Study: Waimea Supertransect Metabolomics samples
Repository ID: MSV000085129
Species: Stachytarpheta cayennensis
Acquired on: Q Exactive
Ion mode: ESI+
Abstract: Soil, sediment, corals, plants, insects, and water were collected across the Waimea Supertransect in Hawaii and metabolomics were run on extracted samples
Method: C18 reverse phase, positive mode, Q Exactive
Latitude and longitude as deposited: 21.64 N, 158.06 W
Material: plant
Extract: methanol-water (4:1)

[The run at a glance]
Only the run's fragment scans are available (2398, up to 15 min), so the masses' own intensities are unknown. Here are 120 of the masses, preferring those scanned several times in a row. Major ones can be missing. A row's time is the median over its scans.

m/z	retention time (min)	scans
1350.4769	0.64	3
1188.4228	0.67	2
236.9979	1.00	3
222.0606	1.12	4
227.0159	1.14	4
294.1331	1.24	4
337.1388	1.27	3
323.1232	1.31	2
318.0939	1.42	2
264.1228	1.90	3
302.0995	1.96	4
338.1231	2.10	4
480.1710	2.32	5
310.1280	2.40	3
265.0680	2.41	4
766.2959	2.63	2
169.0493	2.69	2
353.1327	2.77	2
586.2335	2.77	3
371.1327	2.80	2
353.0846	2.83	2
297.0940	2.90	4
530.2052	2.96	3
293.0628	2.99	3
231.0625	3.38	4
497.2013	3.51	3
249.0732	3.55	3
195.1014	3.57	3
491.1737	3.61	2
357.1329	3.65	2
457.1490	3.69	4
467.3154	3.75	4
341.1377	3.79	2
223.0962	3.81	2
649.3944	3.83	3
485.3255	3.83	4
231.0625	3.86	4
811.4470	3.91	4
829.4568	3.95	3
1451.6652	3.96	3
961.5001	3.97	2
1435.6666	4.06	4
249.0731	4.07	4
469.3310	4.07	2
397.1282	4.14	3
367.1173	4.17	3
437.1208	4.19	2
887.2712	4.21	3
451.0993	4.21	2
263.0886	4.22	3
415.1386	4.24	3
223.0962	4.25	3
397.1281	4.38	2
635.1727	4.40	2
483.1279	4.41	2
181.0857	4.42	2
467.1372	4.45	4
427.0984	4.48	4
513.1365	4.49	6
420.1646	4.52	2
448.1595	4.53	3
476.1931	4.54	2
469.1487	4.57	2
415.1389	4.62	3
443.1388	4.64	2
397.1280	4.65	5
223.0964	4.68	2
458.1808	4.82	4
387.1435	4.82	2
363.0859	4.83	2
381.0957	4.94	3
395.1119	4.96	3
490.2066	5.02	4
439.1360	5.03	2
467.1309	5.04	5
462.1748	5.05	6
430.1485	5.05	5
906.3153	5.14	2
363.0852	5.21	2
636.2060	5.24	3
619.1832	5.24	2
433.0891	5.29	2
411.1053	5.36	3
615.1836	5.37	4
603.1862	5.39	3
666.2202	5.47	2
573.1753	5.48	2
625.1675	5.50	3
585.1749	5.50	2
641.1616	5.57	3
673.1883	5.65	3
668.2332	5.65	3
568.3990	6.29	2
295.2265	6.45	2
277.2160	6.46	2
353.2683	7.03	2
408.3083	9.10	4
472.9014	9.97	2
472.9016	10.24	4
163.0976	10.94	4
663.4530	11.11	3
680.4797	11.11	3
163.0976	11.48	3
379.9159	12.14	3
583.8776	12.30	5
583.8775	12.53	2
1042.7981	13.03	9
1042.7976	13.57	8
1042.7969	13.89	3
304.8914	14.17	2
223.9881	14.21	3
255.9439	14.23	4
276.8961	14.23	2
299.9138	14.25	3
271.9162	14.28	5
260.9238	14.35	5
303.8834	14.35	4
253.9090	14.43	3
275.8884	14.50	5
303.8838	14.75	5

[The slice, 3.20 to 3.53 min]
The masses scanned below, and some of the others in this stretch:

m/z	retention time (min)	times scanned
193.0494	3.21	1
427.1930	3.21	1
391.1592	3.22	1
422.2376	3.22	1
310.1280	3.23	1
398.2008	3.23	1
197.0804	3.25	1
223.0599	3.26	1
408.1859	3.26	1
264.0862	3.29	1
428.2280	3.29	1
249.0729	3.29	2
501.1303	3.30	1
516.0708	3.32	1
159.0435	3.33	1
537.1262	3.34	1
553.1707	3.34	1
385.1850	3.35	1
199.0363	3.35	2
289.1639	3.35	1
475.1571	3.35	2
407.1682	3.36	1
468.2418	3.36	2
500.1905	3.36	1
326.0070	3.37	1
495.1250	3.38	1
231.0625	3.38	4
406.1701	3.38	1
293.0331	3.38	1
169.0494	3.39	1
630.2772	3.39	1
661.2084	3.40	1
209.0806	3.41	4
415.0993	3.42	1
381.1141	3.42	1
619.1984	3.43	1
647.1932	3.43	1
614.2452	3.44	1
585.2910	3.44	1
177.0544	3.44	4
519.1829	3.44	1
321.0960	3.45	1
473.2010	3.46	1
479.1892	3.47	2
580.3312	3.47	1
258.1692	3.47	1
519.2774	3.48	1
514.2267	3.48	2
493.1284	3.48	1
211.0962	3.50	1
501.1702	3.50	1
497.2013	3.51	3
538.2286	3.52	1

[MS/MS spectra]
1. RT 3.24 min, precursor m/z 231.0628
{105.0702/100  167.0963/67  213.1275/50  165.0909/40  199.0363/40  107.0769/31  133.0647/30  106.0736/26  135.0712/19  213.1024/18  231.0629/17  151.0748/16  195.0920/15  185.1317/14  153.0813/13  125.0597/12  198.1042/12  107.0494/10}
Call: Tentative composition C11H12NaO4+. A better scan would help confirm this. Much of the strong signal is not assigned to this ion.

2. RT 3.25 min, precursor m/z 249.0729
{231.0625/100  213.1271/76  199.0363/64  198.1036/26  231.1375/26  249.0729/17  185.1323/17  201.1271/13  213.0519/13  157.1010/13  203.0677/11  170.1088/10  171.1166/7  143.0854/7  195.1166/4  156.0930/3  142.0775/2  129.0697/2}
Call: Tentative composition C11H14NaO5+. Another ion of the same compound would help confirm this.
Peak assignments:
  249.0729 = C11H14NaO5+ (precursor)
  231.0625 = C11H12NaO4+ (loss of H2O)
  203.0677 = C10H12NaO3+ (loss of CH2O2)

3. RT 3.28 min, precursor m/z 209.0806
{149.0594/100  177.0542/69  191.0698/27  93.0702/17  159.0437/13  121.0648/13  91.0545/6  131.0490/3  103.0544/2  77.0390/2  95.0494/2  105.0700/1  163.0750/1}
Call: The ion is C11H13O4+.
Peak assignments:
  191.0698 = C11H11O3+ (loss of H2O)
  177.0542 = C10H9O3+ (loss of CH4O)
  159.0437 = C10H7O2+
  149.0594 = C9H9O2+ (loss of C2H4O2)
  121.0648 = C8H9O+ (loss of C3H4O3)
  93.0702 = C7H9+ (loss of C4H4O4)
  91.0545 = C7H7+ (loss of C4H6O4)

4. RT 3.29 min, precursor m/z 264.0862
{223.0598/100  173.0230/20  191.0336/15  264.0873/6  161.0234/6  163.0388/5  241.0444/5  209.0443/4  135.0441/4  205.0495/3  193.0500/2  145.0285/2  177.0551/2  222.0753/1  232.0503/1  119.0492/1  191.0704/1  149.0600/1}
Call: The ion is C13H14NO5+. Another ion of the same compound would help confirm this.
Peak assignments:
  264.0873 = C13H14NO5+ (precursor)
  223.0598 = C11H11O5+ (loss of C2H3N)
  191.0336 = C10H7O4+ (loss of C3H7NO)
  163.0388 = C9H7O3+ (loss of C4H7NO2)
  161.0234 = C9H5O3+ (loss of C4H9NO2)

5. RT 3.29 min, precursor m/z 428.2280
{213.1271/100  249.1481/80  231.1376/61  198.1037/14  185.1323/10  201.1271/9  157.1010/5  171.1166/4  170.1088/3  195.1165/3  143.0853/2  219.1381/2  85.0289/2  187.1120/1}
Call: Tentatively Pteroside D, Cc1cc2c(c(C)c1CCOC1OC(CO)C(O)C(O)C1O)C(=O)C(C)(C)C2O or a related isomer (C21H30O8, [M+NH4]+).
Possible structures for C21H30O8 [M+NH4]+ (probability):
  Pteroside D, Cc1cc2c(c(C)c1CCOC1OC(CO)C(O)C(O)C1O)C(=O)C(C)(C)C2O (0.31)
  Pteroside A, Cc1cc2c(c(C)c1CCOC1OC(CO)C(O)C(O)C1O)C(=O)C(C)(CO)C2 (0.24)
  Cc1cc2c(c(CO)c1CCOC1OC(CO)C(O)C(O)C1O)C(=O)C(C)C2C (0.04)
  other (0.41)
Peak assignments:
  249.1481 = C15H21O3+ (loss of C6H13NO5)
  231.1376 = C15H19O2+ (loss of C6H15NO6)
  213.1271 = C15H17O+
  201.1271 = C14H17O+
  198.1037 = C14H14O+•
  185.1323 = C14H17+
  171.1166 = C13H15+
  157.1010 = C12H13+

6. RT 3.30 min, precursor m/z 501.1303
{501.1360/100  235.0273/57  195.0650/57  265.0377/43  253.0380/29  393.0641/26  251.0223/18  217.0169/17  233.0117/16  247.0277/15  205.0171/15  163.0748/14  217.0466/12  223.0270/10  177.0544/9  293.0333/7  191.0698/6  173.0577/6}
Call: Formula candidates: C15H25N4O15+, score 0.27. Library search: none.

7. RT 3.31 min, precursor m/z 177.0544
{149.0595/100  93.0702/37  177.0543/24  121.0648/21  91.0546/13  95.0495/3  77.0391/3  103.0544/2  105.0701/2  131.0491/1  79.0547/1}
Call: The ion is C10H9O3+.
Peak assignments:
  177.0543 = C10H9O3+ (precursor)
  149.0595 = C9H9O2+ (loss of CO)
  121.0648 = C8H9O+ (loss of C2O2)
  93.0702 = C7H9+ (loss of C3O3)
  91.0546 = C7H7+ (loss of C3H2O3)

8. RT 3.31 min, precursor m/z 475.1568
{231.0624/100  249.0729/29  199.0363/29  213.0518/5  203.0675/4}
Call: The ion is C22H28NaO10+.
Peak assignments:
  249.0729 = C11H14NaO5+
  231.0624 = C11H12NaO4+
  213.0518 = C11H10NaO3+
  199.0363 = C10H8NaO3+

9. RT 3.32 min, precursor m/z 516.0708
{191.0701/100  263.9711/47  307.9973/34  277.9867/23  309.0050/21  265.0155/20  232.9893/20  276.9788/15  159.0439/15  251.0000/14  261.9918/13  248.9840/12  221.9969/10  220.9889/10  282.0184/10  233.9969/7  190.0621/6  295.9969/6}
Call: Likely metal adduct ion.

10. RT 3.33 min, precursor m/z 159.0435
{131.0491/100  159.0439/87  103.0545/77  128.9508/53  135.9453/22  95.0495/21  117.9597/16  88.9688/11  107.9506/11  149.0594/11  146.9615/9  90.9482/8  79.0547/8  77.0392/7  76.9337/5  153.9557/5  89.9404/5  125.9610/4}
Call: Tentative composition C10H7O2+.
Peak assignments:
  159.0439 = C10H7O2+ (precursor)
  131.0491 = C9H7O+ (loss of CO)
  103.0545 = C8H7+ (loss of C2O2)
  77.0392 = C6H5+ (loss of C4H2O2)

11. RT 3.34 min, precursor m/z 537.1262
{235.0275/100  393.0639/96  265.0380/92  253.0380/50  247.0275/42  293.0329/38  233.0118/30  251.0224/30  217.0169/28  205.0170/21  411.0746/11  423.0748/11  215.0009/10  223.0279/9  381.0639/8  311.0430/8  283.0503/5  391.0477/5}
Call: Formula candidates: C21H29O14S+, score 0.40. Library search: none.

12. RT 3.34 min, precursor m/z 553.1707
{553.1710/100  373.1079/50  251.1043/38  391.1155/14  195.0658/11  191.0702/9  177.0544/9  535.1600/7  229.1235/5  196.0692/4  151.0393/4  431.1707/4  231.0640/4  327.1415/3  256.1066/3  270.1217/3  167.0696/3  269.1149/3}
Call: Losses from the precursor: H2O to 535.1600, C6H12O6 to 373.1079. Formula: undetermined. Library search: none.

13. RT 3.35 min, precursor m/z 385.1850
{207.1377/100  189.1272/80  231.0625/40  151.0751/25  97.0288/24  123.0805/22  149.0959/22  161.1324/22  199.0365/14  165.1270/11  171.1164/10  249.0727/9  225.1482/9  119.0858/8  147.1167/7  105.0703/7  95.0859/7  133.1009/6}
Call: Likely formula C19H28O8 ([M+H]+, ion C19H29O8+).
Peak assignments:
  225.1482 = C13H21O3+ (loss of C6H8O5)
  207.1377 = C13H19O2+ (loss of C6H10O6)
  189.1272 = C13H17O+ (loss of C6H12O7)
  171.1164 = C13H15+
  165.1270 = C11H17O+
  161.1324 = C12H17+
  151.0751 = C9H11O2+
  149.0959 = C10H13O+
  147.1167 = C11H15+
  133.1009 = C10H13+
  123.0805 = C8H11O+
  119.0858 = C9H11+
  105.0703 = C8H9+
  97.0288 = C5H5O2+
  95.0859 = C7H11+

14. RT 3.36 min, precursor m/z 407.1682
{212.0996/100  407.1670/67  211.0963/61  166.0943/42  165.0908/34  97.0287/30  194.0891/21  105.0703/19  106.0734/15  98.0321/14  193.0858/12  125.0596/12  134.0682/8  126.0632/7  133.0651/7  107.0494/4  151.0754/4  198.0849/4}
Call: Elutes with scan 13, and the two masses fit one molecule, C19H28O8, as [M+H]+ there and [M+Na]+ here. That would make the ion C19H28NaO8+.

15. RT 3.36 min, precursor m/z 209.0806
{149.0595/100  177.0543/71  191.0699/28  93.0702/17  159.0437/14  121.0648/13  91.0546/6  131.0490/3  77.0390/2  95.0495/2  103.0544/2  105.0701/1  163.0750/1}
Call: The ion is C11H13O4+.
Peak assignments:
  191.0699 = C11H11O3+ (loss of H2O)
  177.0543 = C10H9O3+ (loss of CH4O)
  159.0437 = C10H7O2+
  149.0595 = C9H9O2+ (loss of C2H4O2)
  121.0648 = C8H9O+ (loss of C3H4O3)
  93.0702 = C7H9+ (loss of C4H4O4)
  91.0546 = C7H7+ (loss of C4H6O4)

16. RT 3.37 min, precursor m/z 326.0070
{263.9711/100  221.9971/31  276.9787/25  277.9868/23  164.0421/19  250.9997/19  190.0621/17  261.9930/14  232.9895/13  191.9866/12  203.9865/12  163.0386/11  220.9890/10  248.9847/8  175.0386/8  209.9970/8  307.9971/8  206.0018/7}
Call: Likely metal adduct ion.

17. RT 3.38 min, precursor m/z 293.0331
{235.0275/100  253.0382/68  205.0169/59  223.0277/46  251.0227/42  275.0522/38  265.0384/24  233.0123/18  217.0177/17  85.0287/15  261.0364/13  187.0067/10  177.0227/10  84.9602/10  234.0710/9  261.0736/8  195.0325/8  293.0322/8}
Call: Losses from the precursor: CO to 265.0384, C2H2O to 251.0227, C2H4O2 to 233.0123. Small ions: 85.0287 C4H5O2+. Formula: undetermined. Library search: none.

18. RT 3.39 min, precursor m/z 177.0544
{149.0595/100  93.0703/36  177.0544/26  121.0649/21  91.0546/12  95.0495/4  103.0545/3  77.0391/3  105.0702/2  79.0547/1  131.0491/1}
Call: The ion is C10H9O3+. Class: Benzofurans.
Peak assignments:
  177.0544 = C10H9O3+ (precursor)
  149.0595 = C9H9O2+ (loss of CO)
  121.0649 = C8H9O+ (loss of C2O2)
  93.0703 = C7H9+ (loss of C3O3)
  91.0546 = C7H7+ (loss of C3H2O3)

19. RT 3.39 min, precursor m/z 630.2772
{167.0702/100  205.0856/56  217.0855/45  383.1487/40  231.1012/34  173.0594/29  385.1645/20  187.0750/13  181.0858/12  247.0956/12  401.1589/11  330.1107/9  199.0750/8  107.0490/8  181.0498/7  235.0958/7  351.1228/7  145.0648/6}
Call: Tentatively COc1cc(C(OC)C2COC(c3cc(OC)c(O)c(OC)c3)C2COC2OC(CO)C(O)C(O)C2O)cc(OC)c1O or a related isomer (C29H40O14, [M+NH4]+). Class: Lignan glycosides.
Possible structures for C29H40O14 [M+NH4]+ (probability):
  COc1cc(C(OC)C2COC(c3cc(OC)c(O)c(OC)c3)C2COC2OC(CO)C(O)C(O)C2O)cc(OC)c1O (0.41)
  COc1cc(C2OCC(C(OC)c3cc(OC)c(OC4OC(CO)C(O)C(O)C4O)c(OC)c3)C2CO)cc(OC)c1O (in silico) (0.04)
  other (0.55)
Peak assignments:
  231.1012 = C14H15O3+
  217.0855 = C13H13O3+
  205.0856 = C12H13O3+
  199.0750 = C13H11O2+
  187.0750 = C12H11O2+
  181.0858 = C10H13O3+
  181.0498 = C9H9O4+
  173.0594 = C11H9O2+
  167.0702 = C9H11O3+
  145.0648 = C10H9O+
  107.0490 = C7H7O+

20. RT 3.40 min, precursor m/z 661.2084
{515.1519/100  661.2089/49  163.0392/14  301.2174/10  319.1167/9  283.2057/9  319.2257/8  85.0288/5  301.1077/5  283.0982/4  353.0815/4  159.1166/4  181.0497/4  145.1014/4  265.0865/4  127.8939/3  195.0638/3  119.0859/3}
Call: Losses from the precursor: C6H10O4 to 515.1519. Small ions: 85.0288 C4H5O2+. Formula candidates: C30H38NaO15+, score 0.18; C34H40NaO8P2+, score 0.12. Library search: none.

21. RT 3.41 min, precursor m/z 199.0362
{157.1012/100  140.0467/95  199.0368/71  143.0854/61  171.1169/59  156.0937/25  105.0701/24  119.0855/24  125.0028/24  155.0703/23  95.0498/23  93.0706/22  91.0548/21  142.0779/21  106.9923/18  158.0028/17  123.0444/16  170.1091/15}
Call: Tentative composition C10H8NaO3+. May be an in-source fragment.

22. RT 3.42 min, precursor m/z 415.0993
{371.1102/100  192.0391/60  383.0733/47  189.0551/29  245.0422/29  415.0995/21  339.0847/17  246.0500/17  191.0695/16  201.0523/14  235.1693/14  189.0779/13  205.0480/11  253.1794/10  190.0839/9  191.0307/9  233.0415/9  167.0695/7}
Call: Likely formula C19H20O9 ([M+Na]+, ion C19H20NaO9+).
Peak assignments:
  415.0995 = C19H20NaO9+ (precursor)
  383.0733 = C18H16NaO8+ (loss of CH4O)
  371.1102 = C18H20NaO7+ (loss of CO2)
  339.0847 = C17H16NaO6+ (loss of C2H4O3)
  246.0500 = C11H11NaO5+•
  245.0422 = C11H10NaO5+ (loss of C8H10O4)
  233.0415 = C10H10NaO5+ (loss of C9H10O4)
  205.0480 = C9H10NaO4+
  201.0523 = C10H10NaO3+
  192.0391 = C8H9NaO4+•
  189.0551 = C11H9O3+
  167.0695 = C9H11O3+

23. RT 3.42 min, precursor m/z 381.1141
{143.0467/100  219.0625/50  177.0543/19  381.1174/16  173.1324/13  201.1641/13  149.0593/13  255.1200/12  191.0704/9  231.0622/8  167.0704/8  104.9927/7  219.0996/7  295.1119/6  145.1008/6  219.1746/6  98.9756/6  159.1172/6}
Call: Likely formula C16H22O9 ([M+Na]+, ion C16H22NaO9+).
Peak assignments:
  381.1174 = C16H22NaO9+ (precursor)
  231.0622 = C11H12NaO4+ (loss of C5H10O5)
  219.0996 = C11H16NaO3+ (loss of C5H6O6)
  219.0625 = C10H12NaO4+ (loss of C6H10O5)
  191.0704 = C11H11O3+ (loss of C5H11NaO6)
  177.0543 = C10H9O3+
  173.1324 = C13H17+
  167.0704 = C9H11O3+
  159.1172 = C12H15+
  149.0593 = C9H9O2+
  145.1008 = C11H13+
  143.0467 = C8H8NaO+

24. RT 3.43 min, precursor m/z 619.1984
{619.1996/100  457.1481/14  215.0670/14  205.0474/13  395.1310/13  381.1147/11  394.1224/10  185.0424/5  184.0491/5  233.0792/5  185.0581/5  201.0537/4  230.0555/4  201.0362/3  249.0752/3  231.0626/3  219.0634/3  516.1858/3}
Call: Likely formula C28H36O14 ([M+Na]+, ion C28H36NaO14+).
Peak assignments:
  619.1996 = C28H36NaO14+ (precursor)
  516.1858 = C23H32O13+•
  457.1481 = C22H26NaO9+ (loss of C6H10O5)
  395.1310 = C17H24NaO9+
  249.0752 = C13H13O5+
  233.0792 = C11H14NaO4+
  231.0626 = C11H12NaO4+
  230.0555 = C11H11NaO4+•
  219.0634 = C10H12NaO4+
  205.0474 = C9H10NaO4+
  185.0581 = C10H10NaO2+
  185.0424 = C6H10NaO5+
  184.0491 = C10H9NaO2+•

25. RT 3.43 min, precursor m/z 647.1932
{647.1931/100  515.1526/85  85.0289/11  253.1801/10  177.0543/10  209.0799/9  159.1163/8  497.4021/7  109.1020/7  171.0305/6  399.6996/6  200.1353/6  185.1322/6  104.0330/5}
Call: Tentative composition C29H36NaO15+.
Peak assignments:
  647.1931 = C29H36NaO15+ (precursor)
  515.1526 = C24H28NaO11+ (loss of C5H8O4)
  253.1801 = C15H25O3+
  185.1322 = C14H17+
  177.0543 = C10H9O3+
  159.1163 = C12H15+
  109.1020 = C8H13+
  85.0289 = C4H5O2+

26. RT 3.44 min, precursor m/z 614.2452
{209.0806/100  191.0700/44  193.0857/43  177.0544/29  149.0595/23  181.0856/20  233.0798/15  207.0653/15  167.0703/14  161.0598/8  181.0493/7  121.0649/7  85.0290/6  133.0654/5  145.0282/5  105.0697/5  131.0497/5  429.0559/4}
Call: Comes out with scan 24, and the two masses fit one molecule, C28H36O14, as [M+Na]+ there and [M+NH4]+ here. The ion is then C28H40NO14+.
Peak assignments:
  209.0806 = C11H13O4+
  207.0653 = C11H11O4+
  193.0857 = C11H13O3+
  191.0700 = C11H11O3+
  181.0856 = C10H13O3+
  181.0493 = C9H9O4+
  177.0544 = C10H9O3+
  167.0703 = C9H11O3+
  161.0598 = C10H9O2+
  149.0595 = C9H9O2+
  145.0282 = C9H5O2+
  133.0654 = C9H9O+
  131.0497 = C9H7O+
  121.0649 = C8H9O+
  105.0697 = C8H9+
  85.0290 = C4H5O2+

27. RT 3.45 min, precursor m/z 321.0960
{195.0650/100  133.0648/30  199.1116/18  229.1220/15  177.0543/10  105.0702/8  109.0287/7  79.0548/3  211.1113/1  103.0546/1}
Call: The ion is C16H17O7+.
Peak assignments:
  199.1116 = C14H15O+ (loss of C2H2O6)
  195.0650 = C10H11O4+ (loss of C6H6O3)
  177.0543 = C10H9O3+ (loss of C6H8O4)
  133.0648 = C9H9O+ (loss of C7H8O6)
  109.0287 = C6H5O2+
  105.0702 = C8H9+

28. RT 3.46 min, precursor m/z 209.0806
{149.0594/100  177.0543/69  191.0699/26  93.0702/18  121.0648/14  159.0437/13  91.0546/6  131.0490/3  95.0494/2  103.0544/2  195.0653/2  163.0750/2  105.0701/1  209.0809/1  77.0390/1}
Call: The ion is C11H13O4+.
Peak assignments:
  209.0809 = C11H13O4+ (precursor)
  191.0699 = C11H11O3+ (loss of H2O)
  177.0543 = C10H9O3+ (loss of CH4O)
  159.0437 = C10H7O2+
  149.0594 = C9H9O2+ (loss of C2H4O2)
  121.0648 = C8H9O+ (loss of C3H4O3)
  93.0702 = C7H9+ (loss of C4H4O4)
  91.0546 = C7H7+ (loss of C4H6O4)

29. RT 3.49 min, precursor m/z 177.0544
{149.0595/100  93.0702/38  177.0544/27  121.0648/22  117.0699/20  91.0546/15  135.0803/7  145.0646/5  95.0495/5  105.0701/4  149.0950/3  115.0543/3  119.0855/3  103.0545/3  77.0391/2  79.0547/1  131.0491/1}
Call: The ion is C10H9O3+.
Peak assignments:
  177.0544 = C10H9O3+ (precursor)
  149.0595 = C9H9O2+ (loss of CO)
  121.0648 = C8H9O+ (loss of C2O2)
  105.0701 = C8H9+ (loss of C2O3)
  95.0495 = C6H7O+ (loss of C4H2O2)
  93.0702 = C7H9+ (loss of C3O3)
  91.0546 = C7H7+ (loss of C3H2O3)

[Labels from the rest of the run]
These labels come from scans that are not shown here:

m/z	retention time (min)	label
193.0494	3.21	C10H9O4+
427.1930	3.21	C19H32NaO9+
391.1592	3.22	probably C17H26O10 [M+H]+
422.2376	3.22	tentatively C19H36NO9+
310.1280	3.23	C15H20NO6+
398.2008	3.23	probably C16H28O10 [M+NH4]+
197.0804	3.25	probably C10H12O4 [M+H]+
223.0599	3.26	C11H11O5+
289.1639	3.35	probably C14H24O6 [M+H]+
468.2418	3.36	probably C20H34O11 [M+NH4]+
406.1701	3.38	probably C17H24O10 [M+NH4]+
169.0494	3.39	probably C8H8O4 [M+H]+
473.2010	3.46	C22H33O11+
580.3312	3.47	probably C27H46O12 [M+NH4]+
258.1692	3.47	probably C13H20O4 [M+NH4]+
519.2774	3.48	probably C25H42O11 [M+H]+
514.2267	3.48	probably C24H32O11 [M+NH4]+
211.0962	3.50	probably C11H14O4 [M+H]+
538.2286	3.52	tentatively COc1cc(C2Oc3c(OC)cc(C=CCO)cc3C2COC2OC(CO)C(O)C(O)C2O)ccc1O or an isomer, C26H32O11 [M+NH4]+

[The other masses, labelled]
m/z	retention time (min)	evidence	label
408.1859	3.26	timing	probably [M+NH4]+ of the molecule that gives 391.1592 (C17H26O10)
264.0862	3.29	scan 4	probably C13H14NO5+
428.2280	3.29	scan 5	tentatively Pteroside D or an isomer, C21H30O8 [M+NH4]+
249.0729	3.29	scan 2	tentatively C11H14NaO5+
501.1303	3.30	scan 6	unlabelled
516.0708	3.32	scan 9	probably a metal adduct ion
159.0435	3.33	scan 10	tentatively C10H7O2+
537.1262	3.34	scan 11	unlabelled
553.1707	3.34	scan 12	unlabelled
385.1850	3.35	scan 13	probably C19H28O8 [M+H]+
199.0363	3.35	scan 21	tentatively C10H8NaO3+
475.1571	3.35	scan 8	C22H28NaO10+
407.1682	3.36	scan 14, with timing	probably [M+Na]+ of the molecule that gives 385.1850 (C19H28O8)
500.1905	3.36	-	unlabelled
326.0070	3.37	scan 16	probably a metal adduct ion
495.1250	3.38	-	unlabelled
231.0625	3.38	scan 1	tentatively C11H12NaO4+ (the spectrum may be mixed)
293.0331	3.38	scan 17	unlabelled
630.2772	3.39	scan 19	tentatively COc1cc(C(OC)C2COC(c3cc(OC)c(O)c(OC)c3)C2COC2OC(CO)C(O)C(O)C2O)cc(OC)c1O or an isomer, C29H40O14 [M+NH4]+
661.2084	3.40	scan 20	unlabelled
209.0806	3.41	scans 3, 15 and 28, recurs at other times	C11H13O4+ (perhaps background, or a peak's tail)
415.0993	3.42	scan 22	probably C19H20O9 [M+Na]+
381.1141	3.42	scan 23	probably C16H22O9 [M+Na]+
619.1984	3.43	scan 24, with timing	probably [M+Na]+ of the molecule that gives 614.2452 (C28H36O14)
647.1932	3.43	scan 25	tentatively C29H36NaO15+
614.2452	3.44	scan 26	probably C28H36O14 [M+NH4]+
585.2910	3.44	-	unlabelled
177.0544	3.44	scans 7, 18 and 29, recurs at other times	C10H9O3+ (perhaps background, or a peak's tail)
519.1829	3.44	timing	probably [M+Na]+ of the molecule that gives 514.2267 (C24H32O11)
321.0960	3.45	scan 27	C16H17O7+
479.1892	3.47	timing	probably [M+H-H2O]+ of the molecule that gives 514.2267 (C24H32O11)
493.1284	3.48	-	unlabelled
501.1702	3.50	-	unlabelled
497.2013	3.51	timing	probably [M+H]+ of the molecule that gives 514.2267 (C24H32O11)

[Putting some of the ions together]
- At 3.22 min, 2 masses probably come from one molecule, C17H26O10: 391.1592 [M+H]+ and 408.1859 [M+NH4]+.
- At 3.35 min, 2 masses probably come from one molecule, C19H28O8: 385.1850 [M+H]+ and 407.1682 [M+Na]+.
- At 3.44 min, 2 masses probably come from one molecule, C28H36O14: 614.2452 [M+NH4]+ and 619.1984 [M+Na]+.
- At 3.48 min, 4 masses probably come from one molecule, C24H32O11: 514.2267 [M+NH4]+, 497.2013 [M+H]+, 519.1829 [M+Na]+ and 479.1892 [M+H-H2O]+.